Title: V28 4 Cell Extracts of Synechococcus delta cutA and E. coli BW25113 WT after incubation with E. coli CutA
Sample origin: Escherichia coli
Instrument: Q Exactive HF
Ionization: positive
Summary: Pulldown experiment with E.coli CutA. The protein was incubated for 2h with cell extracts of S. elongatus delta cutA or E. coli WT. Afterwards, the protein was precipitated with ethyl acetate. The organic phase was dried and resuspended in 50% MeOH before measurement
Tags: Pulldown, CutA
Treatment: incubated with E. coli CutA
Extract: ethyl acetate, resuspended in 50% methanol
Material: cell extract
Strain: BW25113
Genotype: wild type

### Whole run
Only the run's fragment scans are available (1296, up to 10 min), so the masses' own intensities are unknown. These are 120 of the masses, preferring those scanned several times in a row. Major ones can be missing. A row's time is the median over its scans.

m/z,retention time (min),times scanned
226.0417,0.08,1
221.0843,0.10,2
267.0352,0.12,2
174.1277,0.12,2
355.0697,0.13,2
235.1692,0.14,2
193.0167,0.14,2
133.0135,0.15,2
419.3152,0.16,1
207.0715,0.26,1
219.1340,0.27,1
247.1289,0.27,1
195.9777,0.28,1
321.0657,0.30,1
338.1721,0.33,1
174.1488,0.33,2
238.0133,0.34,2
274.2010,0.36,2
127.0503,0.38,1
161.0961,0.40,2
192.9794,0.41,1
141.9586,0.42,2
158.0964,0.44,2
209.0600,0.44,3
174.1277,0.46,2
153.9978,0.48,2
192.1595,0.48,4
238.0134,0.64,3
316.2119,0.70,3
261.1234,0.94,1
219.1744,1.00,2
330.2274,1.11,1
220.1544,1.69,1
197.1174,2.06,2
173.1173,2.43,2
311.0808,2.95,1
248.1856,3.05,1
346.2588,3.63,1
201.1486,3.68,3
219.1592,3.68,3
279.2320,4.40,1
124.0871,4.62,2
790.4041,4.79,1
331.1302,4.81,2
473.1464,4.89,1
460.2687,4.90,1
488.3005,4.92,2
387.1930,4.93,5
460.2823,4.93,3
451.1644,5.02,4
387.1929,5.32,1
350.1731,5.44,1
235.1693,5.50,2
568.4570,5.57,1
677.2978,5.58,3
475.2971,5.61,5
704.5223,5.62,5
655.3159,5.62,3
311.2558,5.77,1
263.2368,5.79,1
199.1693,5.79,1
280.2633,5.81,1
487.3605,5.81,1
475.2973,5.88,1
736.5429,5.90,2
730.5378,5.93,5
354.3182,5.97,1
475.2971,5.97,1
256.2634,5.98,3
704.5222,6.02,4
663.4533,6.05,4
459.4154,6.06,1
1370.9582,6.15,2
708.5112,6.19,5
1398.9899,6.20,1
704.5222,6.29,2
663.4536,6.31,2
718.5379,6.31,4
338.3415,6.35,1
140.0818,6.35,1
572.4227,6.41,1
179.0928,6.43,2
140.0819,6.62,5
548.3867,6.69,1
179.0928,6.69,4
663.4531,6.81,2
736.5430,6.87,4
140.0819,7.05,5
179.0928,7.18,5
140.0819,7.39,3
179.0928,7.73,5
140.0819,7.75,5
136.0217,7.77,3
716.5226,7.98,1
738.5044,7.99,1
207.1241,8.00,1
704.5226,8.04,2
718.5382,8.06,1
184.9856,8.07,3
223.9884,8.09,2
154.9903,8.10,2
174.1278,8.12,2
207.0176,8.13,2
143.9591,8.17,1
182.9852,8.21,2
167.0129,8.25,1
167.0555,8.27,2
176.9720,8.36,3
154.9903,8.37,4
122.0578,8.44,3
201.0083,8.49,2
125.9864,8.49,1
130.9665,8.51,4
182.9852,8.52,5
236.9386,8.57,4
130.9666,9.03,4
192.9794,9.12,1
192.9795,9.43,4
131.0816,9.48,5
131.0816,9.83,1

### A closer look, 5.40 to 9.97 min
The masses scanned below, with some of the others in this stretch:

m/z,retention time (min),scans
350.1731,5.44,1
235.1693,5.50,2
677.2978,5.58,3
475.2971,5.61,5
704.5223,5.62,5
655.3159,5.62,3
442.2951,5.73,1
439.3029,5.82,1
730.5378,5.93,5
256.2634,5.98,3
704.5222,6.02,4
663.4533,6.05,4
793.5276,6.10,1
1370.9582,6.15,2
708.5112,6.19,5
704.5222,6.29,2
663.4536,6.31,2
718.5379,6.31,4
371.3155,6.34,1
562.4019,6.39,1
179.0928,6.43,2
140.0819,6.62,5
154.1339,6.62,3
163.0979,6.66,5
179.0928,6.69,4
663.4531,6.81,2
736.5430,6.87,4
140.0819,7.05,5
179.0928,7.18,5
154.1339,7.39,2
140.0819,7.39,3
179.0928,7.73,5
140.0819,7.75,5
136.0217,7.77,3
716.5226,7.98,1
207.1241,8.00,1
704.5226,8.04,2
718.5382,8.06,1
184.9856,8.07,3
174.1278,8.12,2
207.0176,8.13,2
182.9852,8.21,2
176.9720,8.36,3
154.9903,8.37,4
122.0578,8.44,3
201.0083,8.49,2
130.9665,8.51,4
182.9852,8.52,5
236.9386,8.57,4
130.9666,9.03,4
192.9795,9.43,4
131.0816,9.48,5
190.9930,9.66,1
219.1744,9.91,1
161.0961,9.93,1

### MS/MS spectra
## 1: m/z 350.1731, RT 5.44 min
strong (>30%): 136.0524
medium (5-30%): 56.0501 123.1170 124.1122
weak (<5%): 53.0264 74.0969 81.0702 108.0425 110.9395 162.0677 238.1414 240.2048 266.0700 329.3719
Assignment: By mass alone: 124.1122 C8H14N+, 123.1170 C9H15+, 56.0501 C3H6N+.

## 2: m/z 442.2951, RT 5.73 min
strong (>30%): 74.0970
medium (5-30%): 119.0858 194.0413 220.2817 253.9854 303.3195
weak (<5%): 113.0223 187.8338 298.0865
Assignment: Formula candidates: C27H40NO4+, score 0.72. Top candidate: [M+H]+ of C27H39NO4. Under C27H40NO4+: peaks explained: 119.0858 C9H11+, 74.0970 C4H12N+.

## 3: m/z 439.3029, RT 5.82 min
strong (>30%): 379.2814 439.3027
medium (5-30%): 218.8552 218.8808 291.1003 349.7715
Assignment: Ion formula probably C23H44NaO6+. (p = 0.72).
Candidates for C23H44O6 [M+Na]+, with the chance of each:
  2-O-[(3r)-3-(acetyloxy)octadecanoyl]-glycerol, CCCCCCCCCCCCCCCC(CC(=O)OC(CO)CO)OC(C)=O: 0.15
  none of these: 0.85
Peaks:
  439.3027 = precursor
  379.2814 = C21H40NaO4+ (C2H4O2 lost)

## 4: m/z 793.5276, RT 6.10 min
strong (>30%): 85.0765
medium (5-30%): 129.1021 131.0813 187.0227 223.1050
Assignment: By mass alone: 131.0813 C5H11N2O2+, 129.1021 C6H13N2O+, 85.0765 C4H9N2+.

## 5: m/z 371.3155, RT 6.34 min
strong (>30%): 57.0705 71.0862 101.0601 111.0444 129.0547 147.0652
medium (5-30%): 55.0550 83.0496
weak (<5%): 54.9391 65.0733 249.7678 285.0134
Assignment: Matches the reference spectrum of Di(2-ethylhexyl) adipate. Formula C22H42O4, ion [M+H]+, structure CCCCC(CC)COC(=O)CCCCC(=O)OCC(CC)CCCC. (Lipids and lipid-like molecules / Fatty Acyls).
Peaks:
  147.0652 = C6H11O4+
  129.0547 = C6H9O3+
  111.0444 = C6H7O2+
  101.0601 = C5H9O2+
  83.0496 = C5H7O+
  71.0862 = C5H11+
  57.0705 = C4H9+
  55.0550 = C4H7+

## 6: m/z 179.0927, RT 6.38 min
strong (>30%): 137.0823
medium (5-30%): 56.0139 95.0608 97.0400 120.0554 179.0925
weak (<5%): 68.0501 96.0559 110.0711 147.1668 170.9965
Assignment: Likely formula C8H10N4O ([M+H]+, ion C8H11N4O+). (p = 0.90).
Peaks:
  179.0925 = precursor
  137.0823 = C6H9N4+ (C2H2O lost)
  120.0554 = C6H6N3+ (C2H5NO lost)
  97.0400 = C4H5N2O+ (C4H6N2 lost)
  96.0559 = C4H6N3+ (C4H5NO lost)
  95.0608 = C5H7N2+ (C3H4N2O lost)
  56.0139 = C2H2NO+

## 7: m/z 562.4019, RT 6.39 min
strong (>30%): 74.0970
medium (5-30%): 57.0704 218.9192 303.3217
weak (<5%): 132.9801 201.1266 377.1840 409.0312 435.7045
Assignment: By mass alone: 74.0970 C4H12N+, 57.0704 C4H9+.

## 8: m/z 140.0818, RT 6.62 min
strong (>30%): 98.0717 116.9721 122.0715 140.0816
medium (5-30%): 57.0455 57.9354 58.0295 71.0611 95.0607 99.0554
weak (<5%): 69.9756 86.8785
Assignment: Likely formula C6H9N3O ([M+H]+, ion C6H10N3O+). (p = 0.98).
Peaks:
  140.0816 = precursor
  122.0715 = C6H8N3+ (H2O lost)
  99.0554 = C4H7N2O+ (C2H3N lost)
  98.0717 = C4H8N3+ (C2H2O lost)
  95.0607 = C5H7N2+ (CH3NO lost)
  71.0611 = C3H7N2+ (C3H3NO lost)
  58.0295 = C2H4NO+ (C4H6N2 lost)
  57.0455 = C2H5N2+ (C4H5NO lost)

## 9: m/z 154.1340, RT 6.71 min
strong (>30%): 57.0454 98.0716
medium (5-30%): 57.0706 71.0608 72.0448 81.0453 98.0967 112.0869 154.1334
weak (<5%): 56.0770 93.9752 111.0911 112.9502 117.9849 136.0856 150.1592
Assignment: Likely formula C8H15N3 ([M+H]+, ion C8H16N3+). (p = 0.95).
Peaks:
  154.1334 = precursor
  112.0869 = C5H10N3+ (C3H6 lost)
  111.0911 = C6H11N2+ (C2H5N lost)
  98.0967 = C6H12N+ (C2H4N2 lost)
  98.0716 = C4H8N3+ (C4H8 lost)
  81.0453 = C4H5N2+ (C4H11N lost)
  71.0608 = C3H7N2+ (C5H9N lost)
  57.0706 = C4H9+ (C4H7N3 lost)
  57.0454 = C2H5N2+ (C6H11N lost)

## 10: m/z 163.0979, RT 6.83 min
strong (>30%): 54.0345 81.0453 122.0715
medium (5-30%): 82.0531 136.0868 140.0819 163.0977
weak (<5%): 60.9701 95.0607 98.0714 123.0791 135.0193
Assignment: The ion is C8H11N4+. (p = 1.00).
Peaks:
  163.0977 = precursor
  136.0868 = C7H10N3+ (HCN lost)
  122.0715 = C6H8N3+ (C2H3N lost)
  81.0453 = C4H5N2+ (C4H6N2 lost)
  54.0345 = C3H4N+

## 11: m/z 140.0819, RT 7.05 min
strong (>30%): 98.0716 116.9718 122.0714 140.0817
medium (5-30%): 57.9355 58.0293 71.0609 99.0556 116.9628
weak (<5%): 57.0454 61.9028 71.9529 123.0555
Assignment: Likely formula C6H9N3O ([M+H]+, ion C6H10N3O+). (p = 0.98).
Peaks:
  140.0817 = precursor
  122.0714 = C6H8N3+ (H2O lost)
  99.0556 = C4H7N2O+ (C2H3N lost)
  98.0716 = C4H8N3+ (C2H2O lost)
  71.0609 = C3H7N2+ (C3H3NO lost)
  58.0293 = C2H4NO+ (C4H6N2 lost)
  57.0454 = C2H5N2+ (C4H5NO lost)

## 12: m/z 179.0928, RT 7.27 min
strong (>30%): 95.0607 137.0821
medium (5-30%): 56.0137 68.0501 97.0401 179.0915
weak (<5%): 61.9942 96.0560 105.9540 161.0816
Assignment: The ion is C8H11N4O+. (p = 1.00).
Peaks:
  179.0915 = precursor
  137.0821 = C6H9N4+ (C2H2O lost)
  97.0401 = C4H5N2O+ (C4H6N2 lost)
  96.0560 = C4H6N3+ (C4H5NO lost)
  95.0607 = C5H7N2+ (C3H4N2O lost)
  68.0501 = C4H6N+
  56.0137 = C2H2NO+

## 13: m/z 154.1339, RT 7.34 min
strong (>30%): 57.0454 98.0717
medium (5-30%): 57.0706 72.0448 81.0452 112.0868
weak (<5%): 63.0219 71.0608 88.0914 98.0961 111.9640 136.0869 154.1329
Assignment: Likely formula C8H15N3 ([M+H]+, ion C8H16N3+). (p = 0.95).
Peaks:
  154.1329 = precursor
  112.0868 = C5H10N3+ (C3H6 lost)
  98.0717 = C4H8N3+ (C4H8 lost)
  81.0452 = C4H5N2+ (C4H11N lost)
  71.0608 = C3H7N2+ (C5H9N lost)
  57.0706 = C4H9+ (C4H7N3 lost)
  57.0454 = C2H5N2+ (C6H11N lost)

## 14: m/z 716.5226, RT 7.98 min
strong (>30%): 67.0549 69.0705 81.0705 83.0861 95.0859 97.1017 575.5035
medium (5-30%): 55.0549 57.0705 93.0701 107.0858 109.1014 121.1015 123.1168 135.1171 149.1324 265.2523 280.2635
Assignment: Fragments are those of a phosphatidylethanolamine. Mass fits PE 34:2, C39H74NO8P, as [M+H]+. Only the total of carbons and double bonds is known.
Peaks:
  575.5035 = C37H67O4+
  280.2635 = C18H34NO+
  265.2523 = C18H33O+
  149.1324 = C11H17+
  135.1171 = C10H15+
  123.1168 = C9H15+
  121.1015 = C9H13+
  109.1014 = C8H13+
  107.0858 = C8H11+
  97.1017 = C7H13+
  95.0859 = C7H11+
  93.0701 = C7H9+
  83.0861 = C6H11+
  81.0705 = C6H9+
  69.0705 = C5H9+
  67.0549 = C5H7+
  57.0705 = C4H9+
  55.0549 = C4H7+

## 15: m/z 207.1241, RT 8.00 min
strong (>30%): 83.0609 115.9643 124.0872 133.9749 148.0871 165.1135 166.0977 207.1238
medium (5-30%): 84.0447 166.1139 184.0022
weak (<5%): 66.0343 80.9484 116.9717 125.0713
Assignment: The ion is C10H15N4O+. (p = 0.95).
Peaks:
  207.1238 = precursor
  166.0977 = C8H12N3O+ (C2H3N lost)
  165.1135 = C8H13N4+ (C2H2O lost)
  148.0871 = C8H10N3+ (C2H5NO lost)
  124.0872 = C6H10N3+ (C4H5NO lost)
  84.0447 = C4H6NO+
  83.0609 = C4H7N2+
  66.0343 = C4H4N+

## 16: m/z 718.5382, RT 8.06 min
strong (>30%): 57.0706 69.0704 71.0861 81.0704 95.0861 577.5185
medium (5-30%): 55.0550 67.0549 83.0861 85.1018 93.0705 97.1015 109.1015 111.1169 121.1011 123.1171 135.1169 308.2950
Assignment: Lipid: PE 34:1 (C39H76NO8P, [M+H]+). Only the total of carbons and double bonds is known.
Peaks:
  577.5185 = C37H69O4+
  308.2950 = C20H38NO+
  135.1169 = C10H15+
  123.1171 = C9H15+
  121.1011 = C9H13+
  111.1169 = C8H15+
  109.1015 = C8H13+
  97.1015 = C7H13+
  95.0861 = C7H11+
  93.0705 = C7H9+
  85.1018 = C6H13+
  83.0861 = C6H11+
  81.0704 = C6H9+
  71.0861 = C5H11+
  69.0704 = C5H9+
  67.0549 = C5H7+
  57.0706 = C4H9+
  55.0550 = C4H7+

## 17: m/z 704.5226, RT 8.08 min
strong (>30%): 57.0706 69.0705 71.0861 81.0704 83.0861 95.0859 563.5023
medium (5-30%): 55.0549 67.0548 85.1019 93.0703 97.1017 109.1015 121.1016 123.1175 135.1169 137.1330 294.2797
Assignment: PE 33:1, C38H74NO8P, [M+H]+; phosphatidylethanolamine by its class-specific fragments.
Peaks:
  294.2797 = C19H36NO+
  137.1330 = C10H17+
  135.1169 = C10H15+
  123.1175 = C9H15+
  121.1016 = C9H13+
  109.1015 = C8H13+
  97.1017 = C7H13+
  95.0859 = C7H11+
  93.0703 = C7H9+
  85.1019 = C6H13+
  83.0861 = C6H11+
  81.0704 = C6H9+
  71.0861 = C5H11+
  69.0705 = C5H9+
  67.0548 = C5H7+
  57.0706 = C4H9+
  55.0549 = C4H7+

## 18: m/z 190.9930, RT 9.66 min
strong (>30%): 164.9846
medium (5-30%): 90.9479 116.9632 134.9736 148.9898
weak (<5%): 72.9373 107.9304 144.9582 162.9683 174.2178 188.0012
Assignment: Likely inorganic or metal-containing ion. (p = 0.80)

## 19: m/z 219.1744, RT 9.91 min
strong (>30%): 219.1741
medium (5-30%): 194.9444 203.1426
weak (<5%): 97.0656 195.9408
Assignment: The ion is C15H23O+. (p = 0.94).
Peaks:
  219.1741 = precursor
  203.1426 = C14H19O+ (CH4 lost)
  97.0656 = C6H9O+

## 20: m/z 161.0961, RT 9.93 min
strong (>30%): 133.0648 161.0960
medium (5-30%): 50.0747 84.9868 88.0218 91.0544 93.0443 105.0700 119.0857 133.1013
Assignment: The ion is C11H13O+. (p = 1.00).
Candidates for C11H14O2 [M+H-H2O]+, with the chance of each:
  3-(4-ethylphenyl)propanoic Acid, CCc1ccc(CCC(=O)O)cc1: 0.06
  Ethyl 3-phenylpropionate, CCOC(=O)CCc1ccccc1: 0.06
  none of these: 0.88
Peaks:
  161.0960 = precursor
  133.1013 = C10H13+ (CO lost)
  133.0648 = C9H9O+ (C2H4 lost)
  119.0857 = C9H11+ (C2H2O lost)
  105.0700 = C8H9+ (C3H4O lost)
  91.0544 = C7H7+ (C4H6O lost)

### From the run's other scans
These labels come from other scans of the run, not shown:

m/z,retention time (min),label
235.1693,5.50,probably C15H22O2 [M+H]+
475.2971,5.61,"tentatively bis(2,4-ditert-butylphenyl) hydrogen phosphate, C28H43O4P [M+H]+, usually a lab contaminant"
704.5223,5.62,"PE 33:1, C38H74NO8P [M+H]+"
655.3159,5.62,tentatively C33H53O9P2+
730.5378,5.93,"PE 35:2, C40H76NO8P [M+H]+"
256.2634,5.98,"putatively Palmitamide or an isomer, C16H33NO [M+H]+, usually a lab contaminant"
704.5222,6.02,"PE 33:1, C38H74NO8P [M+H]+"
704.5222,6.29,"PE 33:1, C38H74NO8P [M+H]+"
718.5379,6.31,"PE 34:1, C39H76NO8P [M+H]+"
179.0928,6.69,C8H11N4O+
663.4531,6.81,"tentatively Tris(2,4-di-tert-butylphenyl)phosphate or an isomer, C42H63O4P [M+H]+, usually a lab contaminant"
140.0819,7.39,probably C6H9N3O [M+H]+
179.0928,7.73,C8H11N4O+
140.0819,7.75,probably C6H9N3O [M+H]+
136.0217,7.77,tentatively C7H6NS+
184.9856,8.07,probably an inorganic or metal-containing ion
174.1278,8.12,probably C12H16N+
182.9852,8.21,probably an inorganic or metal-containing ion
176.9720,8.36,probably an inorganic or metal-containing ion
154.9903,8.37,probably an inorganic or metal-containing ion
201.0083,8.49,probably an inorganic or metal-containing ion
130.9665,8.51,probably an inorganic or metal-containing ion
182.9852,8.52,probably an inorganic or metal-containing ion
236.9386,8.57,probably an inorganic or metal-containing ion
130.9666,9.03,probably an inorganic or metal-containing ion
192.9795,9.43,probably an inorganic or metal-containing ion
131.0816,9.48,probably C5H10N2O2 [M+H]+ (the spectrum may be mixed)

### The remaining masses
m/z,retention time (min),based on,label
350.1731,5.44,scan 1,no label
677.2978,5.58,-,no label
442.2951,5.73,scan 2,no label
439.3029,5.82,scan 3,tentatively C23H44NaO6+
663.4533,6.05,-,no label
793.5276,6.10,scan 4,no label
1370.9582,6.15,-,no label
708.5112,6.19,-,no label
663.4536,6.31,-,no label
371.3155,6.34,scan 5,"putatively Di(2-ethylhexyl) adipate, C22H42O4 [M+H]+, usually a lab contaminant"
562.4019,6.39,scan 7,no label
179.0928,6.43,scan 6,probably C8H10N4O [M+H]+
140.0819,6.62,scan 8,probably C6H9N3O [M+H]+
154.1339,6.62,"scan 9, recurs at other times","probably C8H15N3 [M+H]+ (perhaps background, or a peak's tail)"
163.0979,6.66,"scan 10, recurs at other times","C8H11N4+ (perhaps background, or a peak's tail)"
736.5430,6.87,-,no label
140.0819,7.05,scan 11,probably C6H9N3O [M+H]+
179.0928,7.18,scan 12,C8H11N4O+
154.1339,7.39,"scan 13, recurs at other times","probably C8H15N3 [M+H]+ (perhaps background, or a peak's tail)"
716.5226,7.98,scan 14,"PE 34:2, C39H74NO8P [M+H]+"
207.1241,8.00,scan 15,C10H15N4O+
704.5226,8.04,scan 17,"PE 33:1, C38H74NO8P [M+H]+"
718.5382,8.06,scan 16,"PE 34:1, C39H76NO8P [M+H]+"
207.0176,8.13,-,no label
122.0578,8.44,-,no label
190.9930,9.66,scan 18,probably an inorganic or metal-containing ion
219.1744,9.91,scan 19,C15H23O+
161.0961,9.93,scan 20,C11H13O+